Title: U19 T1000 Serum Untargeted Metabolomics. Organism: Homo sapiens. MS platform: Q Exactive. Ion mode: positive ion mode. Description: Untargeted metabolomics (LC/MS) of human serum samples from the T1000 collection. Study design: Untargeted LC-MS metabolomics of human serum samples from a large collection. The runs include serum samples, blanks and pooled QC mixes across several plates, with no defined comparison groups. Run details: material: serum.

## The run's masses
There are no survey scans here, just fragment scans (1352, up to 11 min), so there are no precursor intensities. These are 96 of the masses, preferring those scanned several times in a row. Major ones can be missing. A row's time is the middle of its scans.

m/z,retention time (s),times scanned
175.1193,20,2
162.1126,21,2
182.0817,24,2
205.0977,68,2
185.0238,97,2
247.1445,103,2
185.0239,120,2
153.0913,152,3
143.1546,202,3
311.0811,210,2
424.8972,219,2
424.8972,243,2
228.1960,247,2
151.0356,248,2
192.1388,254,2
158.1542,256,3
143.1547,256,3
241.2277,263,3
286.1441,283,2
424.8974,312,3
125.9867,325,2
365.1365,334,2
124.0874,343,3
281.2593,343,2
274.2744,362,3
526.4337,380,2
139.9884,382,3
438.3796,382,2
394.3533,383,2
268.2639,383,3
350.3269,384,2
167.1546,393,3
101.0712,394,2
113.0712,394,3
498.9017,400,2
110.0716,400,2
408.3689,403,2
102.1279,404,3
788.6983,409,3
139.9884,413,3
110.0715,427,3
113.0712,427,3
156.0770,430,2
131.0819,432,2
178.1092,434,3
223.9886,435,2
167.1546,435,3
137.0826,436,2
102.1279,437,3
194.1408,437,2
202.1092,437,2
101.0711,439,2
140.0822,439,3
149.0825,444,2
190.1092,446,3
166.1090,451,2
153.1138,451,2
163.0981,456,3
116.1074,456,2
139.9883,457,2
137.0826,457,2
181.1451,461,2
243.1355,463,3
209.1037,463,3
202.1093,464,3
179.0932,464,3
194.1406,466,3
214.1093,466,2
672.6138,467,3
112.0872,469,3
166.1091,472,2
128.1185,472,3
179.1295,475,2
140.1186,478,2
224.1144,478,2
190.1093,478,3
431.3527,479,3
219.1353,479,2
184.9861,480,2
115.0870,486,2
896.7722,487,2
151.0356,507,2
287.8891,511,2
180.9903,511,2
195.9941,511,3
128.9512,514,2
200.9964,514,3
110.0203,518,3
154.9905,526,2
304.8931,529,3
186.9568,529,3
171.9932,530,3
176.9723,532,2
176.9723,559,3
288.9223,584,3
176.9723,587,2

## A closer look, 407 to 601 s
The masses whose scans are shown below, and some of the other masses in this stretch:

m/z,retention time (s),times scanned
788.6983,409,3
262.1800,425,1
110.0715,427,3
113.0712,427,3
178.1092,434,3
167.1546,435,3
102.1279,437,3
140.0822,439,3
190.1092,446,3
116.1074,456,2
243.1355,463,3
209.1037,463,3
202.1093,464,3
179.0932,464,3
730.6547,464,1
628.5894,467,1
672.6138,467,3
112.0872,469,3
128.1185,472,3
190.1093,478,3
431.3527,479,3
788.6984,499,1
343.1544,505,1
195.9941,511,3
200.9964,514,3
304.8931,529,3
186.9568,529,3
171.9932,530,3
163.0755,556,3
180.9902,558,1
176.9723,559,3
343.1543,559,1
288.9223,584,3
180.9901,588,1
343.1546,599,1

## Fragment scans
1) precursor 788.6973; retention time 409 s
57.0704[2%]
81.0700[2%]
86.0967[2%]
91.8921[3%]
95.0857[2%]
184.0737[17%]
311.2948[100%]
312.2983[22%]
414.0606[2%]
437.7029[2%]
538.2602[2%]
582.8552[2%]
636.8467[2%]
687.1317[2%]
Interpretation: Ion C46H94NO8+, likely [M+NH4]+ of C46H90O8; structure open.
Candidates for C46H90O8 [M+NH4]+, with the chance of each:
CCCCCCCCCCCCCCCCCC(=O)OCCOCCOCCOCCOCCOC(=O)CCCCCCCCCCCCCCCCC, p=45%
something else, p=55%
Fragment ions:
311.2948 C20H39O2+

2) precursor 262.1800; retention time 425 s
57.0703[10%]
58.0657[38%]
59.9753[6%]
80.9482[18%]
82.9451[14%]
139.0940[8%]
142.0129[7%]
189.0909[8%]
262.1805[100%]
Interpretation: Ion C16H24NO2+, likely [M+H]+ of C16H23NO2; structure open.
Fragment ions:
57.0703 C4H9+
58.0657 C3H8N+
189.0909 C12H13O2+ (C4H11N lost)
262.1805 C16H24NO2+ (precursor)

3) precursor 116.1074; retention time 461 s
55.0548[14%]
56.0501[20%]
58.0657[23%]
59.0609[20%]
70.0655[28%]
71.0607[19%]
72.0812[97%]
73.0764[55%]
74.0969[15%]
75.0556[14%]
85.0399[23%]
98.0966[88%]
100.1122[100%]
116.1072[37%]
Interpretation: The ion is C6H14NO+.
Fragment ions:
55.0548 C4H7+ (C2H7NO lost)
56.0501 C3H6N+ (C3H8O lost)
58.0657 C3H8N+ (C3H6O lost)
70.0655 C4H8N+ (C2H6O lost)
72.0812 C4H10N+ (C2H4O lost)
74.0969 C4H12N+ (C2H2O lost)
98.0966 C6H12N+ (H2O lost)
116.1072 C6H14NO+ (precursor)

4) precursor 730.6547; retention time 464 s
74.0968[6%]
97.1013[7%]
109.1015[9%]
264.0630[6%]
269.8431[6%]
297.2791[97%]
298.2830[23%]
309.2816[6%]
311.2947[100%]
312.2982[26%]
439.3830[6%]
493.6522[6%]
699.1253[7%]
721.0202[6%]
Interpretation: By mass alone: 109.1015 C8H13+, 97.1013 C7H13+, 74.0968 C4H12N+. Formula candidates: C43H88NO7+ 0.20. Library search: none.

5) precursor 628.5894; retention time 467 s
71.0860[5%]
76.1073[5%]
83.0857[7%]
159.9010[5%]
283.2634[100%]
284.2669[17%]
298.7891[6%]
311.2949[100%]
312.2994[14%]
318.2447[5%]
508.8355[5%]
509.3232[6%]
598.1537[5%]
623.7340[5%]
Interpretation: Formula candidates: C38H78NO5+ 0.77. The first would be C38H74O5 as [M+NH4]+. Assuming C38H78NO5+: assigned product ions: 311.2949 C20H39O2+, 283.2634 C18H35O2+, 83.0857 C6H11+, 71.0860 C5H11+. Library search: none.

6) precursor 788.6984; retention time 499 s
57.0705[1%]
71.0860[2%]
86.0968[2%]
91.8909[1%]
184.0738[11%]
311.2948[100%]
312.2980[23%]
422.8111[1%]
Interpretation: Ion C46H94NO8+, likely [M+NH4]+ of C46H90O8; structure open. Likely class: Glycerolipids.
Candidates for C46H90O8 [M+NH4]+, with the chance of each:
CCCCCCCCCCCCCCCCCC(=O)OCCOCCOCCOCCOCCOC(=O)CCCCCCCCCCCCCCCCC, p=27%
something else, p=73%
Fragment ions:
311.2948 C20H39O2+

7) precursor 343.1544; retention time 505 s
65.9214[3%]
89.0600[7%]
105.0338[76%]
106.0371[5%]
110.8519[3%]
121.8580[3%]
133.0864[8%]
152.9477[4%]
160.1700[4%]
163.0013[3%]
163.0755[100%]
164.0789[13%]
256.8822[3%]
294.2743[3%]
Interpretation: [M+H]+ of C20H22O5; best candidate, uncertain: Di(propylene glycol) dibenzoate, CC(COCC(C)OC(=O)c1ccccc1)OC(=O)c1ccccc1.
Candidates for C20H22O5 [M+H]+, with the chance of each:
Di(propylene glycol) dibenzoate, CC(COCC(C)OC(=O)c1ccccc1)OC(=O)c1ccccc1, p=60%
2-(2-benzoyloxypropoxy)propyl benzoate, CC(COC(=O)c1ccccc1)OCC(C)OC(=O)c1ccccc1, p=11%
3-(3-benzoyloxypropoxy)propyl benzoate, O=C(OCCCOCCCOC(=O)c1ccccc1)c1ccccc1, p=10%
2-(1-benzoyloxypropan-2-yloxy)propyl benzoate, CC(COC(=O)c1ccccc1)OC(C)COC(=O)c1ccccc1, p=9%
something else, p=10%
Fragment ions:
105.0338 C7H5O+
163.0755 C10H11O2+

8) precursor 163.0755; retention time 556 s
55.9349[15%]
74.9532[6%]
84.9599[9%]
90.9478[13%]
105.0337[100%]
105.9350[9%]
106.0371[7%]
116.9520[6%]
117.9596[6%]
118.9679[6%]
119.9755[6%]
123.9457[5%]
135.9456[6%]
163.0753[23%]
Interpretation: Tentative composition C10H11O2+. May be an in-source fragment.
Fragment ions:
105.0337 C7H5O+ (C3H6O lost)
163.0753 C10H11O2+ (precursor)

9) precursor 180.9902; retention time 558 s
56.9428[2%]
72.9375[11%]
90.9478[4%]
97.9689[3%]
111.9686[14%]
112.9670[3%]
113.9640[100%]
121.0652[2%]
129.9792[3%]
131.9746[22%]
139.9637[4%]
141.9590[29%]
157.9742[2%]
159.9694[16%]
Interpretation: Reads as inorganic or metal-containing ion.

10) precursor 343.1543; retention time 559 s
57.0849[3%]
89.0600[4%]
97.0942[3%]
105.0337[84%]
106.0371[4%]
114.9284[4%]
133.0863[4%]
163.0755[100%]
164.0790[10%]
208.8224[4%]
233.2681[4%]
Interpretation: [M+H]+ of C20H22O5; best candidate, uncertain: Di(propylene glycol) dibenzoate, CC(COCC(C)OC(=O)c1ccccc1)OC(=O)c1ccccc1.
Candidates for C20H22O5 [M+H]+, with the chance of each:
Di(propylene glycol) dibenzoate, CC(COCC(C)OC(=O)c1ccccc1)OC(=O)c1ccccc1, p=60%
2-(2-benzoyloxypropoxy)propyl benzoate, CC(COC(=O)c1ccccc1)OCC(C)OC(=O)c1ccccc1, p=11%
3-(3-benzoyloxypropoxy)propyl benzoate, O=C(OCCCOCCCOC(=O)c1ccccc1)c1ccccc1, p=10%
2-(1-benzoyloxypropan-2-yloxy)propyl benzoate, CC(COC(=O)c1ccccc1)OC(C)COC(=O)c1ccccc1, p=9%
something else, p=10%
Fragment ions:
105.0337 C7H5O+
163.0755 C10H11O2+

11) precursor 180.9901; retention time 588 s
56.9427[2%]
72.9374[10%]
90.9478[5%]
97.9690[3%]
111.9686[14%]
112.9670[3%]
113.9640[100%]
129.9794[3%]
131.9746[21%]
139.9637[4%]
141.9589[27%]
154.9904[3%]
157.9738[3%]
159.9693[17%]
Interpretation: Reads as inorganic or metal-containing ion.

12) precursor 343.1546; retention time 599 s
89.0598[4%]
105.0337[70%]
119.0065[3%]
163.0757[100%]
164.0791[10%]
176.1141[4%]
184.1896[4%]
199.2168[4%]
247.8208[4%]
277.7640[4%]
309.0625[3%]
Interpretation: [M+H]+ of C20H22O5; best candidate, uncertain: Di(propylene glycol) dibenzoate, CC(COCC(C)OC(=O)c1ccccc1)OC(=O)c1ccccc1. Likely class: Benzene and substituted derivatives.
Candidates for C20H22O5 [M+H]+, with the chance of each:
Di(propylene glycol) dibenzoate, CC(COCC(C)OC(=O)c1ccccc1)OC(=O)c1ccccc1, p=60%
2-(2-benzoyloxypropoxy)propyl benzoate, CC(COC(=O)c1ccccc1)OCC(C)OC(=O)c1ccccc1, p=11%
3-(3-benzoyloxypropoxy)propyl benzoate, O=C(OCCCOCCCOC(=O)c1ccccc1)c1ccccc1, p=10%
2-(1-benzoyloxypropan-2-yloxy)propyl benzoate, CC(COC(=O)c1ccccc1)OC(C)COC(=O)c1ccccc1, p=9%
something else, p=10%
Fragment ions:
105.0337 C7H5O+
163.0757 C10H11O2+

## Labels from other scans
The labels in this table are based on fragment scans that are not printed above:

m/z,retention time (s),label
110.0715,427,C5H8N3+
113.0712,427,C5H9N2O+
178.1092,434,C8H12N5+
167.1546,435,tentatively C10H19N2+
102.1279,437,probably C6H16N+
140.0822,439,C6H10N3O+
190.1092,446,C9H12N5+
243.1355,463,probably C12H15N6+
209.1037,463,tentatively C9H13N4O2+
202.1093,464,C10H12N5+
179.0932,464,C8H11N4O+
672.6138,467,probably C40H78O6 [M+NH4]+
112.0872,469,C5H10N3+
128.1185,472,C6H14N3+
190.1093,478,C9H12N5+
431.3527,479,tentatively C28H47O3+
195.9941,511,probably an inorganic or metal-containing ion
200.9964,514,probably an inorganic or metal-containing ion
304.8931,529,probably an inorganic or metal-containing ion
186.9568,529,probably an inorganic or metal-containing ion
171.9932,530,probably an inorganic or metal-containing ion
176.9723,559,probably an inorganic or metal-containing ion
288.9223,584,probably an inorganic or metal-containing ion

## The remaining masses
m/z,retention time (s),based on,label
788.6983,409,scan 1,probably C46H90O8 [M+NH4]+
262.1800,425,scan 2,probably C16H23NO2 [M+H]+
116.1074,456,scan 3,C6H14NO+
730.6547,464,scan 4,unlabelled
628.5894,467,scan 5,unlabelled
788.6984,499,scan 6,probably C46H90O8 [M+NH4]+
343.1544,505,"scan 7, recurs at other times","tentatively Di(propylene glycol) dibenzoate, C20H22O5 [M+H]+, usually a lab contaminant (perhaps background, or a peak's tail)"
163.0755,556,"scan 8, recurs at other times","tentatively C10H11O2+ (perhaps background, or a peak's tail)"
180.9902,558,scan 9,probably an inorganic or metal-containing ion
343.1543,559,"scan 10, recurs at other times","tentatively Di(propylene glycol) dibenzoate, C20H22O5 [M+H]+, usually a lab contaminant (perhaps background, or a peak's tail)"
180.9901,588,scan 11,probably an inorganic or metal-containing ion
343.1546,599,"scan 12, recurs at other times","tentatively Di(propylene glycol) dibenzoate, C20H22O5 [M+H]+, usually a lab contaminant (perhaps background, or a peak's tail)"